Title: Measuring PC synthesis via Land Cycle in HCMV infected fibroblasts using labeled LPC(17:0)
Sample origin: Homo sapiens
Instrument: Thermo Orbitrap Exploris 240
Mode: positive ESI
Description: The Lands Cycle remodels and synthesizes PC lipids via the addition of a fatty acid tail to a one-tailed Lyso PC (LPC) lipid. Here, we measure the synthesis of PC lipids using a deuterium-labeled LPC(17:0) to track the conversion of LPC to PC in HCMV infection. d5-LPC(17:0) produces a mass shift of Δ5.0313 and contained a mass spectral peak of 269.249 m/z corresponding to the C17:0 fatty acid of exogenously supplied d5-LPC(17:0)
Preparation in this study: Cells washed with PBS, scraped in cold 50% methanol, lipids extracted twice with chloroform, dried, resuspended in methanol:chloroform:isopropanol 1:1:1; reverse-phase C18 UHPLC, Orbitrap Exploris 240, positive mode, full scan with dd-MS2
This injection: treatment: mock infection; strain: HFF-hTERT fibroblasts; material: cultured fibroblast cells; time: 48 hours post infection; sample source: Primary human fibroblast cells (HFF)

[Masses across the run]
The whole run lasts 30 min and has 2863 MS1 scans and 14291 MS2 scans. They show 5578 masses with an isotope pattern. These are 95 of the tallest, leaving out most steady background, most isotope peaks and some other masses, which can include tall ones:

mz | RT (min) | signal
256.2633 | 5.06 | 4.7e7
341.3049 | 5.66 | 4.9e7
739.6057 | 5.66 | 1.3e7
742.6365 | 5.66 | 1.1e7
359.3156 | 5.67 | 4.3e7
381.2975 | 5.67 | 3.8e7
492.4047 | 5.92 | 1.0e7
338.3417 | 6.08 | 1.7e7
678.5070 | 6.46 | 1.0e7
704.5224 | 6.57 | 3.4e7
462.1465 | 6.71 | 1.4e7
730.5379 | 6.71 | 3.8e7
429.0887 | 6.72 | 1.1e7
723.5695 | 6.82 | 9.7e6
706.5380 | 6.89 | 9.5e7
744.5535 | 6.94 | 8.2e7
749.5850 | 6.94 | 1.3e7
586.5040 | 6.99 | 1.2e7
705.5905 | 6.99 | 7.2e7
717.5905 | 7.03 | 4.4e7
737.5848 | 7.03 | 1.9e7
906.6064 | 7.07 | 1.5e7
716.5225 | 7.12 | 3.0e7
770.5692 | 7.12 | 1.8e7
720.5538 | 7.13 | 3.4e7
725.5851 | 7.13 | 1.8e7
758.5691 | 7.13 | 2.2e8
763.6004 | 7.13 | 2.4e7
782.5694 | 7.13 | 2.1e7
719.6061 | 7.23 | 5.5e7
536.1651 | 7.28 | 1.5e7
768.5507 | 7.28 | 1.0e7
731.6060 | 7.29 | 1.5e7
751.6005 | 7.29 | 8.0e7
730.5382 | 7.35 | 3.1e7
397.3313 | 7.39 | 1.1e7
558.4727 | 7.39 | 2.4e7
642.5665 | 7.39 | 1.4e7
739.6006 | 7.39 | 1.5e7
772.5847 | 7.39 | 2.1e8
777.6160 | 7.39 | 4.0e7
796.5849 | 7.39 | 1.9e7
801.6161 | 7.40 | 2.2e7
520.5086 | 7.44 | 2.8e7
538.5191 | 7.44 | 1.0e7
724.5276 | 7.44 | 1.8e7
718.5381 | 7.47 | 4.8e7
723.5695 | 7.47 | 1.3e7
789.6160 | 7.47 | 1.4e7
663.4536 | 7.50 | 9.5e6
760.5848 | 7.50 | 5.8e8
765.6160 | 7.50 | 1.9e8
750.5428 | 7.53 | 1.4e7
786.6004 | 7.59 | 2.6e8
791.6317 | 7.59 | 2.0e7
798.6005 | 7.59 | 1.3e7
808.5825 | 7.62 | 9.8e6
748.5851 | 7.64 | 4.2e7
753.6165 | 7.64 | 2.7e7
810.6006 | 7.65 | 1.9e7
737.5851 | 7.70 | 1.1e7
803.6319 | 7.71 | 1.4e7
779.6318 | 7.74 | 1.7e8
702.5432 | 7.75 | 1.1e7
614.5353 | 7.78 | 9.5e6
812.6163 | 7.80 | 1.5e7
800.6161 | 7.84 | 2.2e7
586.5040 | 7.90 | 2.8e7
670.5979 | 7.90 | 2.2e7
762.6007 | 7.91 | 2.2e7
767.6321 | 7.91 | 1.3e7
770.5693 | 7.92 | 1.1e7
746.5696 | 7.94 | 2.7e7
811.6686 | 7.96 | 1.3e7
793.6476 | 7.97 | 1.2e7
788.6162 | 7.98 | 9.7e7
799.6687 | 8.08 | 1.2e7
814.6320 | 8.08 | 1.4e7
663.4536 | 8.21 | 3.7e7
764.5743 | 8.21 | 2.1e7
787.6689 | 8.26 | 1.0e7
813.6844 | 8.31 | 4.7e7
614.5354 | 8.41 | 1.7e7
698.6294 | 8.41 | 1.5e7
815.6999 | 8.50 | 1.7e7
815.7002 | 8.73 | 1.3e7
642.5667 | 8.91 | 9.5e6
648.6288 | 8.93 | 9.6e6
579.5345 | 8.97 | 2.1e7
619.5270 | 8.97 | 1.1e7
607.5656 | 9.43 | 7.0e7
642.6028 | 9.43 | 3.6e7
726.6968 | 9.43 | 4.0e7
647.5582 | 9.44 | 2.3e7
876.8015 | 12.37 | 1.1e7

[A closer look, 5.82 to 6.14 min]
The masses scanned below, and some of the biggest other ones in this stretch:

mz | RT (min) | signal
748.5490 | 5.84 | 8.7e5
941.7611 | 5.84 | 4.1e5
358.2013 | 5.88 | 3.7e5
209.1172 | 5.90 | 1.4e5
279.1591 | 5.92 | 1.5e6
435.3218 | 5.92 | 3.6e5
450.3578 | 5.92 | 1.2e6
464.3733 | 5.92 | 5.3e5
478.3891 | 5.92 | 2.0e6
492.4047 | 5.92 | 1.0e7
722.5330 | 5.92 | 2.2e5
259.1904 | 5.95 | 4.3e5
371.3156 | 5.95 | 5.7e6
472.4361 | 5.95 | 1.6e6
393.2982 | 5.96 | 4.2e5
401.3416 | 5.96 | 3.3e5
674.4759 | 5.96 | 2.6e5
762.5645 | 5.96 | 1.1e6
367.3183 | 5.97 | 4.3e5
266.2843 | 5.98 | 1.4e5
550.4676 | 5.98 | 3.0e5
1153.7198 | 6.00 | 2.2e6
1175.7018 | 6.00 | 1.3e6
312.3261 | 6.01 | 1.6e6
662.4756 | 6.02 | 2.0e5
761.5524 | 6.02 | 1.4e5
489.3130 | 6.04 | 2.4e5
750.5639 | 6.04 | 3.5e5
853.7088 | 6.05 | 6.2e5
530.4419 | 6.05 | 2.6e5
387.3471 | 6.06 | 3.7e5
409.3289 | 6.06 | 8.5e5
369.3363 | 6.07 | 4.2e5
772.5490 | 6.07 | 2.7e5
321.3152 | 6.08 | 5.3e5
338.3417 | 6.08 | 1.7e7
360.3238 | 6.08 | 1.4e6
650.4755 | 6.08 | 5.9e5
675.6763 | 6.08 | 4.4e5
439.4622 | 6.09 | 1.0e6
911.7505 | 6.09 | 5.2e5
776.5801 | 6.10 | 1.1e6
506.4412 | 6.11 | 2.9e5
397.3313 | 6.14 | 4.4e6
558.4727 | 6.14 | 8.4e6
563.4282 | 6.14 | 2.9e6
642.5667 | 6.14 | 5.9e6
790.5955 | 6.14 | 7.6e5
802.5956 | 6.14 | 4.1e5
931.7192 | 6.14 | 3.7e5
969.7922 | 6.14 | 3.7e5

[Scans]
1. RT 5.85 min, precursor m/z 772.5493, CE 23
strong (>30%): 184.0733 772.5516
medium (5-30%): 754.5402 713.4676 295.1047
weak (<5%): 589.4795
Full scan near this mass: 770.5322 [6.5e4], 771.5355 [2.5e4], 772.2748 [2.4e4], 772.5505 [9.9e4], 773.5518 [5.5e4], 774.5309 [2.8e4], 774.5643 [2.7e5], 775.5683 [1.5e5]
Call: Likely the lipid PC 34:3;O (C42H78NO9P, [M+H]+). Confidence 0.83.
Assigned peaks: 184.0733: C5H15NO4P+; 772.5516: precursor

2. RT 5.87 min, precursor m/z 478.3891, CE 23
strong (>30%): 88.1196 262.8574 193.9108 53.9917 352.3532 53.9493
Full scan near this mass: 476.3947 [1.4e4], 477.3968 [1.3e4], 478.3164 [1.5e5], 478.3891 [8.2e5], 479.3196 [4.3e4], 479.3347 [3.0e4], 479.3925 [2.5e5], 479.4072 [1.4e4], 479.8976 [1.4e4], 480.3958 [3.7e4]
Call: Tentative composition C29H52NO4+. Much of the strong signal is not assigned to this ion.

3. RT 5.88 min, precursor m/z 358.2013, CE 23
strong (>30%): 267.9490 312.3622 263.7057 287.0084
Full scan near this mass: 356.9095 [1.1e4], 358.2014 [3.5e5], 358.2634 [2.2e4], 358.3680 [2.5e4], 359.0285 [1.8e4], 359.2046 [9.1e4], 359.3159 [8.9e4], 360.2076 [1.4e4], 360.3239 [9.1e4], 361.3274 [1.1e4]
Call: Tentative composition C21H28NO4+.

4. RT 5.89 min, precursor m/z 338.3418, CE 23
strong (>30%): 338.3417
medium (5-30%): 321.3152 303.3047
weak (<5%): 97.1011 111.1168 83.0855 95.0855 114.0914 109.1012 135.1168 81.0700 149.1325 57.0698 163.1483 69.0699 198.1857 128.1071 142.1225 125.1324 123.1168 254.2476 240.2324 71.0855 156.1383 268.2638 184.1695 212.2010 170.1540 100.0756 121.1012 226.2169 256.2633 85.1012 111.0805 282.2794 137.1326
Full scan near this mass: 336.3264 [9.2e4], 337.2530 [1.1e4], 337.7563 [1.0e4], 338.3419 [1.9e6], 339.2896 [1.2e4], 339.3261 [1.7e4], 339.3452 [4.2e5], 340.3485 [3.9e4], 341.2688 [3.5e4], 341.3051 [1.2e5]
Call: The ion is C22H44NO+. Confidence 1.00.
Assigned peaks: 57.0698: C4H9+; 69.0699: C5H9+; 71.0855: C5H11+; 81.0700: C6H9+; 83.0855: C6H11+; 85.1012: C6H13+; 95.0855: C7H11+; 97.1011: C7H13+; 100.0756: C5H10NO+; 109.1012: C8H13+; 111.0805: C7H11O+; 111.1168: C8H15+; 114.0914: C6H12NO+; 121.1012: C9H13+; 123.1168: C9H15+; 125.1324: C9H17+; 128.1071: C7H14NO+; 135.1168: C10H15+; 137.1326: C10H17+; 142.1225: C8H16NO+ (C14H28 lost); 149.1325: C11H17+; 156.1383: C9H18NO+ (C13H26 lost); 163.1483: C12H19+; 170.1540: C10H20NO+ (C12H24 lost); 184.1695: C11H22NO+ (C11H22 lost); 198.1857: C12H24NO+ (C10H20 lost); 212.2010: C13H26NO+ (C9H18 lost); 226.2169: C14H28NO+ (C8H16 lost); 240.2324: C15H30NO+ (C7H14 lost); 254.2476: C16H32NO+ (C6H12 lost); 256.2633: C16H34NO+ (C6H10 lost); 268.2638: C17H34NO+ (C5H10 lost); 282.2794: C18H36NO+ (C4H8 lost); 303.3047: C22H39+ (H2O + NH3 lost); 321.3152: C22H41O+ (NH3 lost); 338.3417: precursor

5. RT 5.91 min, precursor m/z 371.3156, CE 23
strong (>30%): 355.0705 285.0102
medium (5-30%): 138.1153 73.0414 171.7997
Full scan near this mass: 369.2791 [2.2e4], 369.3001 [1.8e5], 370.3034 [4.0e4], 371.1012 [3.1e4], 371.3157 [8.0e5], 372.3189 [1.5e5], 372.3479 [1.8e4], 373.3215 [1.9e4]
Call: Tentative composition C22H43O4+. A better scan would help confirm this. Much of the strong signal is not assigned to this ion.

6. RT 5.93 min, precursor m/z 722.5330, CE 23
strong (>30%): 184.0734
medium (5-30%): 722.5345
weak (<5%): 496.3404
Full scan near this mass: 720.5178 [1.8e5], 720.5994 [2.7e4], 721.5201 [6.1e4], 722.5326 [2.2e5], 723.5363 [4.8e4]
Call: A weak lead: PC 30:0;O, C38H76NO9P, [M+H]+. A better scan would help confirm this. Confidence 0.69.
Assigned peaks: 184.0734: C5H15NO4P+; 496.3404: C24H51NO7P+; 722.5345: precursor

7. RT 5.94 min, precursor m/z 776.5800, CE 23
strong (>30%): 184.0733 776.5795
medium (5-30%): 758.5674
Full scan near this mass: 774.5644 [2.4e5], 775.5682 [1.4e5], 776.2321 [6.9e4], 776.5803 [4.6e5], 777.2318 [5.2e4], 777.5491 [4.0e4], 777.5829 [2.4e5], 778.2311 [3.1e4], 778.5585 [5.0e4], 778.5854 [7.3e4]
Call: Likely the lipid PC 34:1;O (C42H82NO9P, [M+H]+). Confidence 0.73.
Assigned peaks: 184.0733: C5H15NO4P+; 758.5674: C42H81NO8P+ (H2O lost); 776.5795: precursor

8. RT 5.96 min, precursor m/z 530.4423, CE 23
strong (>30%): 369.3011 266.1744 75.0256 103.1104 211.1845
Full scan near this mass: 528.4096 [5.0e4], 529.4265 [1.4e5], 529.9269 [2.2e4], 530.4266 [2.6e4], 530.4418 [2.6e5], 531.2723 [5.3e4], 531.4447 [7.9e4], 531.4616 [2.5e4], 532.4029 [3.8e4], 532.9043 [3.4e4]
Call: Tentative composition C30H60NO6+. A better scan would help confirm this.

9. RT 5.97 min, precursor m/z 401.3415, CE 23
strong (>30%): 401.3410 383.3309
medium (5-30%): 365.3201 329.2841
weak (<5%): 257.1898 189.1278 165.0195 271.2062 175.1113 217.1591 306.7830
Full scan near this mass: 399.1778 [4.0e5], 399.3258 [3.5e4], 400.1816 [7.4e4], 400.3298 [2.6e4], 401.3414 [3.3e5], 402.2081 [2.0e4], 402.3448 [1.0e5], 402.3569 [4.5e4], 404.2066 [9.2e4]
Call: The ion is C27H45O2+. Confidence 1.00. Likely class: Steroids and steroid derivatives.
Assigned peaks: 175.1113: C12H15O+; 189.1278: C13H17O+; 217.1591: C15H21O+ (C12H24O lost); 257.1898: C18H25O+ (C9H20O lost); 271.2062: C19H27O+ (C8H18O lost); 329.2841: C23H37O+ (C4H8O lost); 365.3201: C27H41+ (2 H2O lost); 383.3309: C27H43O+ (H2O lost); 401.3410: precursor

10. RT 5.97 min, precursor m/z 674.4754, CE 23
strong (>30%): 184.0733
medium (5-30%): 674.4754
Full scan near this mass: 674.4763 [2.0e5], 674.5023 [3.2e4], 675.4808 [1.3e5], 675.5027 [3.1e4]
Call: Lipid: PC 28:2 (C36H68NO8P, [M+H]+).
Assigned peaks: 184.0733: C5H15NO4P+; 674.4754: precursor

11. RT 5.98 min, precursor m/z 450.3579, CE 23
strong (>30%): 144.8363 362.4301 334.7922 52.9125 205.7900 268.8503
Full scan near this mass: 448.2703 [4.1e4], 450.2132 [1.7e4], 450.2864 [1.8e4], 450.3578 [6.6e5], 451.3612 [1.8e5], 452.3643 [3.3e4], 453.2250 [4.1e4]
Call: Tentative composition C27H48NO4+. A better scan would help confirm this. Much of the strong signal is not assigned to this ion.

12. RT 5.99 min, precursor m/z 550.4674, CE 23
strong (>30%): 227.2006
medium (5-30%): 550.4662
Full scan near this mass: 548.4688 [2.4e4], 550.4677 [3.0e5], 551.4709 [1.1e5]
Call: Ion C30H64NO7+; neutral C30H60O7, RDBE 1; structure open.
Assigned peaks: 227.2006: C14H27O2+; 550.4662: precursor

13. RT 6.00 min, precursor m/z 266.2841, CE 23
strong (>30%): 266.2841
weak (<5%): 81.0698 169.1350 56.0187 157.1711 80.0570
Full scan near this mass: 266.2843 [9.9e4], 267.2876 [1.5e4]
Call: The ion is C18H36N+.

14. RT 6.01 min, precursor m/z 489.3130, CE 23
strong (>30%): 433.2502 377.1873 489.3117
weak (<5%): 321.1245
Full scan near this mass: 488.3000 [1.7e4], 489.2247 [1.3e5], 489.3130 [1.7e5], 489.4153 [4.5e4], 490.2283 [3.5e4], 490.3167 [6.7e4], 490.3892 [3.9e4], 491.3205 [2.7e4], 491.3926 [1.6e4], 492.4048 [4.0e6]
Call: Ion C29H46O4P+, likely [M+H]+ of C29H45O4P; structure open. Confidence 0.89.
Assigned peaks: 321.1245: C17H22O4P+ (C12H24 lost); 377.1873: C21H30O4P+ (C8H16 lost); 433.2502: C25H38O4P+ (C4H8 lost); 489.3117: precursor
Candidates for C29H45O4P [M+H]+, with the chance of each: 28% bis(2,4-ditert-butylphenyl) methyl phosphate, COP(=O)(Oc1ccc(C(C)(C)C)cc1C(C)(C)C)Oc1ccc(C(C)(C)C)cc1C(C)(C)C; 72% not listed

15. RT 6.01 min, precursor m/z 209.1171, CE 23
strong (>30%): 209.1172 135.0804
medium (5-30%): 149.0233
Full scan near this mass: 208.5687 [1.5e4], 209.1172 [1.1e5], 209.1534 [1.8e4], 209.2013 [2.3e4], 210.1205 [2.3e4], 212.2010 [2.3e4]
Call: The ion is C12H17O3+. Confidence 0.99.
Assigned peaks: 135.0804: C9H11O+ (C3H6O2 lost); 209.1172: precursor

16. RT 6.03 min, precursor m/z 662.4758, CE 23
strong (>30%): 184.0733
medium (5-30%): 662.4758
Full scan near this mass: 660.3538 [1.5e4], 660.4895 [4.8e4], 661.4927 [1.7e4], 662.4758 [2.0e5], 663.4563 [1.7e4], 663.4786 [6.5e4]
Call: PC 27:1, C35H68NO8P, [M+H]+; phosphatidylcholine by its class-specific fragments. Only the total of carbons and double bonds is known.
Assigned peaks: 184.0733: C5H15NO4P+; 662.4758: precursor

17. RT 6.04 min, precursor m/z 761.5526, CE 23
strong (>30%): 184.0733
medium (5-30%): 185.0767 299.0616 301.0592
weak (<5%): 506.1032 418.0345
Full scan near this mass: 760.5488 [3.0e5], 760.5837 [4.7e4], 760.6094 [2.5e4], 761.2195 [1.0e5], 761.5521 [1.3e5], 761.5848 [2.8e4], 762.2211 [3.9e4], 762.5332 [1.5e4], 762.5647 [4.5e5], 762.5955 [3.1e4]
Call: Tentative composition C41H79NO9P+. The spectrum may be mixed.

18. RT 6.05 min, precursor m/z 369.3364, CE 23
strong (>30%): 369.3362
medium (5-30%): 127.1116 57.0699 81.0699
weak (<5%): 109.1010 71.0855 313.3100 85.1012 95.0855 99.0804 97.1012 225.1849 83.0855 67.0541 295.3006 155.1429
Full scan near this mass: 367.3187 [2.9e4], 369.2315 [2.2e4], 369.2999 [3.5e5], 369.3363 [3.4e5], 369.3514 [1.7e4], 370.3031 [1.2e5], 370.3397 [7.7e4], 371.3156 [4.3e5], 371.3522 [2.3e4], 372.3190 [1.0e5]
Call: The ion is C23H45O3+. Confidence 0.99.
Assigned peaks: 57.0699: C4H9+; 67.0541: C5H7+; 71.0855: C5H11+; 81.0699: C6H9+; 83.0855: C6H11+; 85.1012: C6H13+; 95.0855: C7H11+; 97.1012: C7H13+; 99.0804: C6H11O+; 109.1010: C8H13+; 127.1116: C8H15O+; 155.1429: C10H19O+; 225.1849: C14H25O2+ (C9H20O lost); 313.3100: C20H41O2+ (C3H4O lost); 369.3362: precursor

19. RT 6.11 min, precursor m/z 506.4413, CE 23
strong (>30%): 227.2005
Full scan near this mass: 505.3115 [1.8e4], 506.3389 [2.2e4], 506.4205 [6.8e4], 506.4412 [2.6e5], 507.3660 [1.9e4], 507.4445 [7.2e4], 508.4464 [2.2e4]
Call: Candidate ion formulas, none certain: C28H60NO6+ 0.67. The first would be C28H56O6 as [M+NH4]+.

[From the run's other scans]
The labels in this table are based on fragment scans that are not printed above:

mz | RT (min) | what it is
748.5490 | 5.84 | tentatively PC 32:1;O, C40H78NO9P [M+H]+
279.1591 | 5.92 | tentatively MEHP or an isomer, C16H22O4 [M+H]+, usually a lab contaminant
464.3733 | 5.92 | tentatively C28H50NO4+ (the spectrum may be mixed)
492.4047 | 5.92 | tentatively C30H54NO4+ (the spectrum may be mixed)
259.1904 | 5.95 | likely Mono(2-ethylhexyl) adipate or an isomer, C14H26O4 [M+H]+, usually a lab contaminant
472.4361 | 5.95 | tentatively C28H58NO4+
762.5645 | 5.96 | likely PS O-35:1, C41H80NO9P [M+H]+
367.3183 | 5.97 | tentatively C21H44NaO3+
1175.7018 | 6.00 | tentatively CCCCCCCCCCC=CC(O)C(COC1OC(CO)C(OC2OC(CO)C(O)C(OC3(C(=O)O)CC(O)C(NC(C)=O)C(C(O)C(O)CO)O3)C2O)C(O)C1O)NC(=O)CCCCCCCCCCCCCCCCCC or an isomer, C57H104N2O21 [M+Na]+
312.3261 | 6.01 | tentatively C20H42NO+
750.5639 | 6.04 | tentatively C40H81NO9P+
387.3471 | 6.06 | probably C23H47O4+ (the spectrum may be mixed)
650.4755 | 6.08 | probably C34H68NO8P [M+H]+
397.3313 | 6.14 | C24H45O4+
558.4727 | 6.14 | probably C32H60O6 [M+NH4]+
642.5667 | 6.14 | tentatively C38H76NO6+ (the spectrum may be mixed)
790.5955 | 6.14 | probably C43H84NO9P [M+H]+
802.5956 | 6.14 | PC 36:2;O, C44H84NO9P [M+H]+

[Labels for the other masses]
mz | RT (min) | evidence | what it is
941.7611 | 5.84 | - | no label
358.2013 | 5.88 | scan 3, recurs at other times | tentatively C21H28NO4+ (perhaps background, or a peak's tail)
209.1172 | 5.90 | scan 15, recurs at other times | C12H17O3+ (perhaps background, or a peak's tail)
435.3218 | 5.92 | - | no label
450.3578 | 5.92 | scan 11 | tentatively C27H48NO4+ (the spectrum may be mixed)
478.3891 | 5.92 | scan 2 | tentatively C29H52NO4+ (the spectrum may be mixed)
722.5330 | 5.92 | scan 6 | tentatively PC 30:0;O, C38H76NO9P [M+H]+
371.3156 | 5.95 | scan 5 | tentatively C22H43O4+ (the spectrum may be mixed)
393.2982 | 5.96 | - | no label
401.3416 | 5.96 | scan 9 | C27H45O2+
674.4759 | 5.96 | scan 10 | PC 28:2, C36H68NO8P [M+H]+
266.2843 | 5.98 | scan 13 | probably C18H36N+
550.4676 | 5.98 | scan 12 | C30H64NO7+
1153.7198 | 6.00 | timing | probably [M+H]+ of the molecule that gives 1175.7018 (C57H104N2O21)
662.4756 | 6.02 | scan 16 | PC 27:1, C35H68NO8P [M+H]+
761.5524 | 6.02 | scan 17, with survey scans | probably an isotope peak of 760.5489
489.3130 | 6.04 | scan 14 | probably C29H45O4P [M+H]+
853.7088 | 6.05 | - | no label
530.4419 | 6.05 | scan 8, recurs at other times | tentatively C30H60NO6+ (perhaps background, or a peak's tail)
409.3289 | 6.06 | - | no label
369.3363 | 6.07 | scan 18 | C23H45O3+
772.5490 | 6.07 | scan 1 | likely PC 34:3;O, C42H78NO9P [M+H]+
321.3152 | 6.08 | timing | probably [M+H-NH3]+ of the molecule that gives 338.3417 (C22H43NO)
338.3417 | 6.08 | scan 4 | C22H44NO+, which with 360.3238, 675.6763 and 321.3152 fits [M+H]+ of C22H43NO
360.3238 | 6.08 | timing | probably [M+Na]+ of the molecule that gives 338.3417 (C22H43NO)
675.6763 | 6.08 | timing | probably [2M+H]+ of the molecule that gives 338.3417 (C22H43NO)
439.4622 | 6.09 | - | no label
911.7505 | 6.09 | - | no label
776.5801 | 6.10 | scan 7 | likely PC 34:1;O, C42H82NO9P [M+H]+
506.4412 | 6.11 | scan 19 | no label
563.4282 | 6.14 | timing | probably [M+Na]+ of the molecule that gives 558.4727 (C32H60O6)
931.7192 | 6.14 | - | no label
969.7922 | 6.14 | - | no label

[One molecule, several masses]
- At 6.00 min, 2 masses probably come from one molecule, tentatively CCCCCCCCCCC=CC(O)C(COC1OC(CO)C(OC2OC(CO)C(O)C(OC3(C(=O)O)CC(O)C(NC(C)=O)C(C(O)C(O)CO)O3)C2O)C(O)C1O)NC(=O)CCCCCCCCCCCCCCCCCC or an isomer (C57H104N2O21): 1175.7018 [M+Na]+ and 1153.7198 [M+H]+.
- At 6.08 min, 4 masses probably come from one molecule, C22H43NO: 338.3417 [M+H]+, 360.3238 [M+Na]+, 675.6763 [2M+H]+ and 321.3152 [M+H-NH3]+.
- At 6.14 min, 2 masses probably come from one molecule, C32H60O6: 558.4727 [M+NH4]+ and 563.4282 [M+Na]+.